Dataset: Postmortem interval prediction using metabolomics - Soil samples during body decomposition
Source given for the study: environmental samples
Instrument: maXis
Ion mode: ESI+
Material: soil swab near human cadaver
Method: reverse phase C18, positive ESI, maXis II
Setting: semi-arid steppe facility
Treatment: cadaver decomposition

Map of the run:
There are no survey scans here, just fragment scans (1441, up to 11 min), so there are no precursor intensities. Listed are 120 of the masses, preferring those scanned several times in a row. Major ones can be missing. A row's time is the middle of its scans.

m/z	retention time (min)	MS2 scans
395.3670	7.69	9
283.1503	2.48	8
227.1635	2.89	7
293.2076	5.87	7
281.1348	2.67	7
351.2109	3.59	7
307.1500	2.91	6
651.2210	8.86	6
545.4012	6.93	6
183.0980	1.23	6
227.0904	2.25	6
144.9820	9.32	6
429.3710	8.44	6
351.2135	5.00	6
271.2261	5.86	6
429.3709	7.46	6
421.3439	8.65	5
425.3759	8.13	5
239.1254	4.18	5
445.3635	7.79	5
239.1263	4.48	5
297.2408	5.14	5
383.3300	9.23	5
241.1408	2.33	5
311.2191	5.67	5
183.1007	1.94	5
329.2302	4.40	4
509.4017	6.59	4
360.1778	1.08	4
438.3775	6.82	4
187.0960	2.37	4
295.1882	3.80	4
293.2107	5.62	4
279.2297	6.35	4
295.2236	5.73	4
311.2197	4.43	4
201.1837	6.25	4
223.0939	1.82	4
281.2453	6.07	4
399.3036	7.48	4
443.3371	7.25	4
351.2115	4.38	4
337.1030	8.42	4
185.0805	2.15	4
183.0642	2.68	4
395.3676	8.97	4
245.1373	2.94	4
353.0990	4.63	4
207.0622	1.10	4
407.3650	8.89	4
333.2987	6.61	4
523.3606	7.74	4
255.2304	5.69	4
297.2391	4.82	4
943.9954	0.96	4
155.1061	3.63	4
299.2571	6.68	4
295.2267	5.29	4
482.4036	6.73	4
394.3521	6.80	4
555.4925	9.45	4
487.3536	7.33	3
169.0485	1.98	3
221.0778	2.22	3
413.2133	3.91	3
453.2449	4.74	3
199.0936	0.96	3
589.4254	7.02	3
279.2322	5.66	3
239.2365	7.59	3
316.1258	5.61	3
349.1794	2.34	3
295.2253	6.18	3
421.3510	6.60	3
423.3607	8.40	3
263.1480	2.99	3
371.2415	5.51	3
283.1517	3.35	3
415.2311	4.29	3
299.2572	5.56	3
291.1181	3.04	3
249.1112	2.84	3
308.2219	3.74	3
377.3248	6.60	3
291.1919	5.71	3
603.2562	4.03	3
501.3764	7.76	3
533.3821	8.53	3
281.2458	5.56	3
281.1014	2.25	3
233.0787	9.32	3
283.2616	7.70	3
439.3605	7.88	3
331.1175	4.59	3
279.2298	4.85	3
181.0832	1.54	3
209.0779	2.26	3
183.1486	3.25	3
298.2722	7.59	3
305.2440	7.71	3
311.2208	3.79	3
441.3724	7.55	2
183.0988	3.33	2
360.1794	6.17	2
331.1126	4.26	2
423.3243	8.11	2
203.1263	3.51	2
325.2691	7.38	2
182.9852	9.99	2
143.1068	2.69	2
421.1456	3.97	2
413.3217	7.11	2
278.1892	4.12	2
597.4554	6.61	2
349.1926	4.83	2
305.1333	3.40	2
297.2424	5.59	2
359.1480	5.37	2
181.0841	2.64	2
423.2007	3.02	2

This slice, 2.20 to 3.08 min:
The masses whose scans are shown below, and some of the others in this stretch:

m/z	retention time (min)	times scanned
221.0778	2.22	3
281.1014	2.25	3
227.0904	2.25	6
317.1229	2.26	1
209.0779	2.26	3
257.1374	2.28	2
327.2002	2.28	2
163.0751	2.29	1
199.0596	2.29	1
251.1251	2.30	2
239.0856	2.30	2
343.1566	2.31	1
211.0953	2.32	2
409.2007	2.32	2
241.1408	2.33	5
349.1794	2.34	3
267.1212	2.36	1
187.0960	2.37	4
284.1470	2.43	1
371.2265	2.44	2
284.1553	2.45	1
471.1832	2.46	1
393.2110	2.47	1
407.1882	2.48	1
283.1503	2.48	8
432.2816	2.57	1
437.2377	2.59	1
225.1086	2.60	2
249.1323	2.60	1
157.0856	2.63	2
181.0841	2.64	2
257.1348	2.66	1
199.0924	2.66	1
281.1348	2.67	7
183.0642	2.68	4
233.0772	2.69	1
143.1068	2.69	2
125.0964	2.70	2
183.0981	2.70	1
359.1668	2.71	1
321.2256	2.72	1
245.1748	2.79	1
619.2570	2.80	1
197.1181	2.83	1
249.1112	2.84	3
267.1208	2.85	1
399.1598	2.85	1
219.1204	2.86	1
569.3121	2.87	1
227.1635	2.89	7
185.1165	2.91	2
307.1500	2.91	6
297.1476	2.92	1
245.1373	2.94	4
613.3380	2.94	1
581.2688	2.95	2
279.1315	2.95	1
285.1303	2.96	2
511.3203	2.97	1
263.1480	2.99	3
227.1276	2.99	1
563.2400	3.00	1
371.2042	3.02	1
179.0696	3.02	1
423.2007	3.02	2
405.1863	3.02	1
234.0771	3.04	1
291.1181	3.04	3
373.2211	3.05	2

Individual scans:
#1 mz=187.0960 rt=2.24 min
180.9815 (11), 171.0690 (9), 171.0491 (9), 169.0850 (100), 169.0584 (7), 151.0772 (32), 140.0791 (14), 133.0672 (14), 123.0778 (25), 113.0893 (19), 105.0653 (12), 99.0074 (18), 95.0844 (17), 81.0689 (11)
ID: Ion C9H15O4+, likely [M+H]+ of C9H14O4; structure open. Estimated probability 0.81.
Structure candidates for C9H14O4 [M+H]+, most likely first: 3-(4,4-dimethyl-5-oxooxolan-2-yl)propanoic acid, CC1(C)CC(CCC(=O)O)OC1=O 0.25; 2-(1-hydroxypropyl)-3,4-dihydro-2H-pyran-6-carboxylic acid, CCC(O)C1CCC=C(C(=O)O)O1 0.05; 3-(3,3-dimethyl-5-oxooxolan-2-yl)propanoic acid, CC1(C)CC(=O)OC1CCC(=O)O 0.04; other 0.66
Annotated peaks: 169.0850 C9H13O3+; 151.0772 C9H11O2+; 99.0074 C4H3O3+; 95.0844 C7H11+; 81.0689 C6H9+

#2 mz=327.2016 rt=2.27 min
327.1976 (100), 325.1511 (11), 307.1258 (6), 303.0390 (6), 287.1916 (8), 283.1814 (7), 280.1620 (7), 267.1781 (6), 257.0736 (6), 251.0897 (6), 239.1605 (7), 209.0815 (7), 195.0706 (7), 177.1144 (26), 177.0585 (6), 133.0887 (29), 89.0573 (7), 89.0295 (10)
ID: Best ion formula, uncertain: C14H31O8+.

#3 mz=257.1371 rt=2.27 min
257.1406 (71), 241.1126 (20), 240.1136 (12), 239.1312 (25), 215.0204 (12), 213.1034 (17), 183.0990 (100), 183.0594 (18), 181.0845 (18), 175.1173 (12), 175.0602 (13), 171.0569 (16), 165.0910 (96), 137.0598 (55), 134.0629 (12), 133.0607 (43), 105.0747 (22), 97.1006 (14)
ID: Best ion formula, uncertain: C13H21O5+. This scan alone may not settle the call.

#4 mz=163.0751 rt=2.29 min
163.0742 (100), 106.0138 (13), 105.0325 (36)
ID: Composition C10H11O2+; not identified further. This scan alone may not settle the call. Estimated probability 0.98.
Structure candidates, most likely first: Allyl benzoate, C=CCOC(=O)c1ccccc1 as [M+H]+ 0.34; Benzoylacetone, CC(=O)CC(=O)c1ccccc1 as [M+H]+ 0.10; 3-hydroxypropyl benzoate, O=C(OCCCO)c1ccccc1 as [M+H-H2O]+ 0.05; other 0.51
Annotated peaks: 163.0742 C10H11O2+ (precursor); 105.0325 C7H5O+

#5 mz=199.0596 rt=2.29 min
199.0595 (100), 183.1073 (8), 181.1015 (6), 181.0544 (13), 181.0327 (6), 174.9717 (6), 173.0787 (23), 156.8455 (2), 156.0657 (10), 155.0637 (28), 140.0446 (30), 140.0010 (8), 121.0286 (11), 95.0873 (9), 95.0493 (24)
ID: Best ion formula, uncertain: C9H11O5+.

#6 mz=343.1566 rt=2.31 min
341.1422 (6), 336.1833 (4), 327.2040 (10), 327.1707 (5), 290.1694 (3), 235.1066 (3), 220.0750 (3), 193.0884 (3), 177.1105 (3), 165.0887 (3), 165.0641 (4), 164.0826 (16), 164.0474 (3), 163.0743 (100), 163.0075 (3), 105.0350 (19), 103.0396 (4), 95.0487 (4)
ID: [M+H]+ of C20H22O5, probably Di(propylene glycol) dibenzoate, CC(COCC(C)OC(=O)c1ccccc1)OC(=O)c1ccccc1. This scan alone may not settle the call. Estimated probability 0.73.
Structure candidates for C20H22O5 [M+H]+, most likely first: Di(propylene glycol) dibenzoate, CC(COCC(C)OC(=O)c1ccccc1)OC(=O)c1ccccc1 0.73; 2-(2-benzoyloxypropoxy)propyl benzoate, CC(COC(=O)c1ccccc1)OCC(C)OC(=O)c1ccccc1 0.03; other 0.24
Annotated peaks: 163.0743 C10H11O2+; 105.0350 C7H5O+ benzoyl; 95.0487 C6H7O+

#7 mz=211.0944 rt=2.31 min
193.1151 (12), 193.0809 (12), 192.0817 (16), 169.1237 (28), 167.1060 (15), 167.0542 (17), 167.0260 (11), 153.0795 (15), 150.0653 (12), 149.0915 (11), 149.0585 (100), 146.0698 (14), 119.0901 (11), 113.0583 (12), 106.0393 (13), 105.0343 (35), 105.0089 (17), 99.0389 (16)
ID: Composition C11H15O4+; not identified further. This scan alone may not settle the call.

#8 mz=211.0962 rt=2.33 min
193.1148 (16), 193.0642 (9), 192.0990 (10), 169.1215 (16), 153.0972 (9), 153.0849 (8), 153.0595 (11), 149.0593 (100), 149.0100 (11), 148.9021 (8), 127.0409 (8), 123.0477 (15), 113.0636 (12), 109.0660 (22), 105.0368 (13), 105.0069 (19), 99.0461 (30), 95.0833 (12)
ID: Composition C11H15O4+; not identified further. This scan alone may not settle the call.

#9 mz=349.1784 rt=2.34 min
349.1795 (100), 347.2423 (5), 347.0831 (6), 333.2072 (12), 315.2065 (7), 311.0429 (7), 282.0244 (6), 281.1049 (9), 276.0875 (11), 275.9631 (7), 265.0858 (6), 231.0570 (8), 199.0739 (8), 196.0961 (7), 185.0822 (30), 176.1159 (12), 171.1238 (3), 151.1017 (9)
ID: Best ion formula, uncertain: C14H30NaO8+. Another ion of the same compound would help confirm this.

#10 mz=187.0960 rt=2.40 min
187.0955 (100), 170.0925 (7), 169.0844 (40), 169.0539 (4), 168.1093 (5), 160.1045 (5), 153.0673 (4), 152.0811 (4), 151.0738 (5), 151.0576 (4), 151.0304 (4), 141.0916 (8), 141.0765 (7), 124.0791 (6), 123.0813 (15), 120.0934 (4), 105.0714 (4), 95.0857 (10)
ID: Ion C9H15O4+, likely [M+H]+ of C9H14O4; structure open. Estimated probability 0.95.
Annotated peaks: 187.0955 C9H15O4+ (precursor); 169.0844 C9H13O3+; 151.0738 C9H11O2+; 141.0916 C8H13O2+; 123.0813 C8H11O+; 105.0714 C8H9+; 95.0857 C7H11+

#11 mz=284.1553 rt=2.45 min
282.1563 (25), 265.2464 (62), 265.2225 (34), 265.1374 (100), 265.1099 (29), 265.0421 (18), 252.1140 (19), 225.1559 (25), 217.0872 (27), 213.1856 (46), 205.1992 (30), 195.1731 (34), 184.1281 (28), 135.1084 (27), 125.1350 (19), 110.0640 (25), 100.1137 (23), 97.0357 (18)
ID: Fragments with one fitting formula: 100.1137 C6H14N+.

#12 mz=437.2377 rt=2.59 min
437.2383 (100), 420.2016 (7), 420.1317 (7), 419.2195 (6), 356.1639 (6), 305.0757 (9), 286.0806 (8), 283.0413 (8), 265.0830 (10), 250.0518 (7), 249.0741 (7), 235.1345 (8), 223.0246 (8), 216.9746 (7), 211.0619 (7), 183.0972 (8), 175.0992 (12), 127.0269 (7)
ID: Best ion formula, uncertain: C18H38NaO10+. Another ion of the same compound would help confirm this.

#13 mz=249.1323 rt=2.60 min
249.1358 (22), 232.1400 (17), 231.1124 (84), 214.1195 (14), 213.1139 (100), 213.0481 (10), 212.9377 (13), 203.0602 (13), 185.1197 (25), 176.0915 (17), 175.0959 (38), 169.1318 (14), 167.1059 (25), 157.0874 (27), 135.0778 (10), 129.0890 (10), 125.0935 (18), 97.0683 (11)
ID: Composition C11H21O6+; not identified further. This scan alone may not settle the call.

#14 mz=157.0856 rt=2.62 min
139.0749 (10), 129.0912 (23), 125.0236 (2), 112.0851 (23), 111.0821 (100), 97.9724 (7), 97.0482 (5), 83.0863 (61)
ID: Composition C8H13O3+; not identified further. Estimated probability 1.00.
Annotated peaks: 139.0749 C8H11O2+; 129.0912 C7H13O2+; 111.0821 C7H11O+; 83.0863 C6H11+

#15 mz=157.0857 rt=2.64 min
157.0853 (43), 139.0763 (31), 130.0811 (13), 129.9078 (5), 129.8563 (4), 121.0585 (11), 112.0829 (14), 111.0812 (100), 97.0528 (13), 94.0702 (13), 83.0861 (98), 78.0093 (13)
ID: Ion C8H13O3+, likely [M+H]+ of C8H12O3; structure open. Estimated probability 0.86.
Structure candidates for C8H12O3 [M+H]+, most likely first: 3,3,5-trimethyloxane-2,6-dione, CC1CC(C)(C)C(=O)OC1=O 0.11; other 0.89
Annotated peaks: 157.0853 C8H13O3+ (precursor); 139.0763 C8H11O2+; 111.0812 C7H11O+; 83.0861 C6H11+

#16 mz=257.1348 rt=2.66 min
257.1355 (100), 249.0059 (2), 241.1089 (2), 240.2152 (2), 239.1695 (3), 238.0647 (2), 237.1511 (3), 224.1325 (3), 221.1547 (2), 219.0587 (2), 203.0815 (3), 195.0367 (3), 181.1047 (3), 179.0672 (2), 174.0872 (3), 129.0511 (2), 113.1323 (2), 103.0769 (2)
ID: Fragments with one fitting formula: 113.1323 C8H17+, 103.0769 C5H11O2+.

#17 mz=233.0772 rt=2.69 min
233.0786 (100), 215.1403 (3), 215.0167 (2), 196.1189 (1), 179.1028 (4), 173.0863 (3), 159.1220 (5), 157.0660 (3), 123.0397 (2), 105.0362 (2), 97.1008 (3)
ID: Best ion formula, uncertain: C11H14NaO4+. Another ion of the same compound would help confirm this.

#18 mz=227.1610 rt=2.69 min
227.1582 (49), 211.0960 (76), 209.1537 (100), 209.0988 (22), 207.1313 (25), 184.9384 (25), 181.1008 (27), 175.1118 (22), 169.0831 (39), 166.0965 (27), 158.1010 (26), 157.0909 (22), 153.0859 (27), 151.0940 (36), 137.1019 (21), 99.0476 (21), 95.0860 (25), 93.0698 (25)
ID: Best ion formula, uncertain: C13H23O3+. This scan alone may not settle the call. Much of the strong signal is not assigned to this ion.

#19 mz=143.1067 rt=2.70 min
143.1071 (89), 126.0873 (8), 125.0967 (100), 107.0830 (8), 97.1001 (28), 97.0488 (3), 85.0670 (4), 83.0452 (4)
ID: Ion C8H15O2+, likely [M+H]+ of C8H14O2; structure open. Estimated probability 0.96.
Structure candidates for C8H14O2 [M+H]+, most likely first: CCCC1CCCC(=O)O1 0.21; gamma-Octanolactone, CCCCC1CCC(=O)O1 0.12; other 0.67
Annotated peaks: 143.1071 C8H15O2+ (precursor); 125.0967 C8H13O+; 97.1001 C7H13+

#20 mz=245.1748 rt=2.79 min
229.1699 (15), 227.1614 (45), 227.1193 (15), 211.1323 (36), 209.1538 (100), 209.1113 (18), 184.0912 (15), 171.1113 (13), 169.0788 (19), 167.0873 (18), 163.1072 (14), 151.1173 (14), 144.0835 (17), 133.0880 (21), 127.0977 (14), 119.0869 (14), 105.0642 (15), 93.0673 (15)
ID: Best ion formula, uncertain: C13H25O4+. Much of the strong signal is not assigned to this ion.

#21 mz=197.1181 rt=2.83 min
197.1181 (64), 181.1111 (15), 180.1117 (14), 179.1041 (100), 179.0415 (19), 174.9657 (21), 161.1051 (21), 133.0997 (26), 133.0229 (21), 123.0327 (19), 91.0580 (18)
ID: Best ion formula, uncertain: C11H17O3+. This scan alone may not settle the call.

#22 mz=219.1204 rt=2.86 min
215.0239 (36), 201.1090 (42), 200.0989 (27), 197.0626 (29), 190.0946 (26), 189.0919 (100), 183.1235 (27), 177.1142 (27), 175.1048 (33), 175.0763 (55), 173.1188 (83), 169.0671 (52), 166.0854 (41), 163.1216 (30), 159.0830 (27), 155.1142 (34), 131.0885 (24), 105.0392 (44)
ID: Best ion formula, uncertain: C10H19O5+. This scan alone may not settle the call.

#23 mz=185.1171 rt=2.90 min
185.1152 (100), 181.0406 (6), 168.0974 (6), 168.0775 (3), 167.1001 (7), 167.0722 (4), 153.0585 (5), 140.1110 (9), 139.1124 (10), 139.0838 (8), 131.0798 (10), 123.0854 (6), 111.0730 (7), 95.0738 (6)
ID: Composition C10H17O3+; not identified further. This scan alone may not settle the call.

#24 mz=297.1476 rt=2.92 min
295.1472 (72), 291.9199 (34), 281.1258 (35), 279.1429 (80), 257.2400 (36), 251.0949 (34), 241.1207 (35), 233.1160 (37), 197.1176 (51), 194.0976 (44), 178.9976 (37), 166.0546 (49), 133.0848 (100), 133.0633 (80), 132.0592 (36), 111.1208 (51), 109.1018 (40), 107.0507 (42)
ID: Best ion formula, uncertain: C19H21O3+. Much of the strong signal is not assigned to this ion.

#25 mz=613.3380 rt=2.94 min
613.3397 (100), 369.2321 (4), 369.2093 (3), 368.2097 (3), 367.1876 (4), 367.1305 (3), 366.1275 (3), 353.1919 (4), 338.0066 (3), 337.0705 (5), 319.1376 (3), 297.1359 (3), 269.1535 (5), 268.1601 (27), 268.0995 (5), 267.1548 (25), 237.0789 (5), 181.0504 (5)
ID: Best ion formula, uncertain: C26H54NaO14+. Another ion of the same compound would help confirm this.

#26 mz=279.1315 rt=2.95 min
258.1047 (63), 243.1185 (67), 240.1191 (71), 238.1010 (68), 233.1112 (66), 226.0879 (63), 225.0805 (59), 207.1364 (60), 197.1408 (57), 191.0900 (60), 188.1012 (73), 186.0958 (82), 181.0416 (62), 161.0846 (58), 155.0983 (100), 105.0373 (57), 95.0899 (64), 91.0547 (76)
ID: No annotation.

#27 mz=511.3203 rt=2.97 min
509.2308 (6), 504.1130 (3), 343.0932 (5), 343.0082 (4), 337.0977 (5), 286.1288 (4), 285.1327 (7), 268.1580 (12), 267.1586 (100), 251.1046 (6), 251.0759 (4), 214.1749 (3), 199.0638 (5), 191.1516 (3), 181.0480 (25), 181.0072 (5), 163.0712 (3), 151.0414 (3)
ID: Composition C26H48NaO8+; not identified further. This scan alone may not settle the call. Estimated probability 0.95.

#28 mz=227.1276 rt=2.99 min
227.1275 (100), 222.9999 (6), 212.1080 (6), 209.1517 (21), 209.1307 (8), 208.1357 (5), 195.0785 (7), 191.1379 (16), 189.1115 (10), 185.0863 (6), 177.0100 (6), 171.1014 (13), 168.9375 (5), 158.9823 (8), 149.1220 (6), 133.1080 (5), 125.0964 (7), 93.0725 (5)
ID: Best ion formula, uncertain: C12H19O4+. This scan alone may not settle the call.

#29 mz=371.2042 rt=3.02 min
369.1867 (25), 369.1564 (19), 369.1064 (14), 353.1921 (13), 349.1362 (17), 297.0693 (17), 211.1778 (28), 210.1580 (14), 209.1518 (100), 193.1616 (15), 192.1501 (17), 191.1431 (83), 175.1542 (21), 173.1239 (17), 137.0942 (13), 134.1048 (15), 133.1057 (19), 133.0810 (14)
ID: Best ion formula, uncertain: C19H31O7+. This scan alone may not settle the call. Much of the strong signal is not assigned to this ion.

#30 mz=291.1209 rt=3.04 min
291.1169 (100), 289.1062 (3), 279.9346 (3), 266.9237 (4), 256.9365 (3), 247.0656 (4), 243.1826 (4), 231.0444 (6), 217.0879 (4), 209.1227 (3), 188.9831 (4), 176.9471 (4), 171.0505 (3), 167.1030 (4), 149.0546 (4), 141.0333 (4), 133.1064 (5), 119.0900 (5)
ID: Unknown.

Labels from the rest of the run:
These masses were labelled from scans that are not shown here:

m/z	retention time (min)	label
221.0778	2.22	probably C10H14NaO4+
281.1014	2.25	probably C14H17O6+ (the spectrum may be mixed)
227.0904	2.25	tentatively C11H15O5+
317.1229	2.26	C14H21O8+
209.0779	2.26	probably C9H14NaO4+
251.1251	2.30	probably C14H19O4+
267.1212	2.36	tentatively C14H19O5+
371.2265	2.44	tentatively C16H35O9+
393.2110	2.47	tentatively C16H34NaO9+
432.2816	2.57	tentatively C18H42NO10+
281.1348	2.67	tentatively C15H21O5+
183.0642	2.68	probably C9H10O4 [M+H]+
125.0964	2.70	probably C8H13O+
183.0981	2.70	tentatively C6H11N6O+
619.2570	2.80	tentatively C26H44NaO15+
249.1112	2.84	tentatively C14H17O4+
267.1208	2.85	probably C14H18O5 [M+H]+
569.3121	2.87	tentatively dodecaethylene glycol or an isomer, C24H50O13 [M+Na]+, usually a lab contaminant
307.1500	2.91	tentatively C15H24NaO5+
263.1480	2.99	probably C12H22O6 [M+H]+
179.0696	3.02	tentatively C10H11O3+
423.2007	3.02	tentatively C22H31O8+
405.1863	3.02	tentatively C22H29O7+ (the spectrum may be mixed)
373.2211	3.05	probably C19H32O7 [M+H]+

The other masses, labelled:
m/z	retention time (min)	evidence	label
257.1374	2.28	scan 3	tentatively C13H21O5+
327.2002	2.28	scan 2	tentatively C14H31O8+
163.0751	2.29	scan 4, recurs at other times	probably C10H11O2+ (perhaps background, or a peak's tail)
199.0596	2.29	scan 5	tentatively C9H11O5+
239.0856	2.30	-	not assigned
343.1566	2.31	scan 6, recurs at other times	likely Di(propylene glycol) dibenzoate, C20H22O5 [M+H]+, usually a lab contaminant (perhaps background, or a peak's tail)
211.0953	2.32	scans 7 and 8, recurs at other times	probably C11H15O4+ (perhaps background, or a peak's tail)
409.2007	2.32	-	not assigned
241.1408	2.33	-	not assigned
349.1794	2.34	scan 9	tentatively C14H30NaO8+
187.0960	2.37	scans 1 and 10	probably C9H14O4 [M+H]+
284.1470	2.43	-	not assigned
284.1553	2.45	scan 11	not assigned
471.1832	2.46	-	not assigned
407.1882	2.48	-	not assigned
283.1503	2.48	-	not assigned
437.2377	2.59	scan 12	tentatively C18H38NaO10+
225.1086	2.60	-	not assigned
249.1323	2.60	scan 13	probably C11H21O6+
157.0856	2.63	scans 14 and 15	probably C8H12O3 [M+H]+
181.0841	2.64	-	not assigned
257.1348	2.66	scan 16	not assigned
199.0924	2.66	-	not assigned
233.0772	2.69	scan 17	tentatively C11H14NaO4+
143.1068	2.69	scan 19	probably C8H14O2 [M+H]+
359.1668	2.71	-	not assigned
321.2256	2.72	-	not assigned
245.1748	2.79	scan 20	tentatively C13H25O4+ (the spectrum may be mixed)
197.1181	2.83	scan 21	tentatively C11H17O3+
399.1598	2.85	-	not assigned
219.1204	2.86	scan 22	tentatively C10H19O5+
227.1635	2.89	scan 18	tentatively C13H23O3+ (the spectrum may be mixed)
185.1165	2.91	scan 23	probably C10H17O3+
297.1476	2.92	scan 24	tentatively C19H21O3+ (the spectrum may be mixed)
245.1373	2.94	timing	probably [M+H-H2O]+ of the molecule that gives 263.1480 (C12H22O6)
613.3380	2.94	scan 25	tentatively C26H54NaO14+
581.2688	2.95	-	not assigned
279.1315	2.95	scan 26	not assigned
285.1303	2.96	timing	probably [M+Na]+ of the molecule that gives 263.1480 (C12H22O6)
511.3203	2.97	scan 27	probably C26H48NaO8+
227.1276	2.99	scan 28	tentatively C12H19O4+
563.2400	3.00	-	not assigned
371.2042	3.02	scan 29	tentatively C19H31O7+ (the spectrum may be mixed)
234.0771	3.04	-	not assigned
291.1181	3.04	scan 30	not assigned

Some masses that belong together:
- At 2.99 min, 3 masses probably come from one molecule, C12H22O6: 263.1480 [M+H]+, 285.1303 [M+Na]+ and 245.1373 [M+H-H2O]+.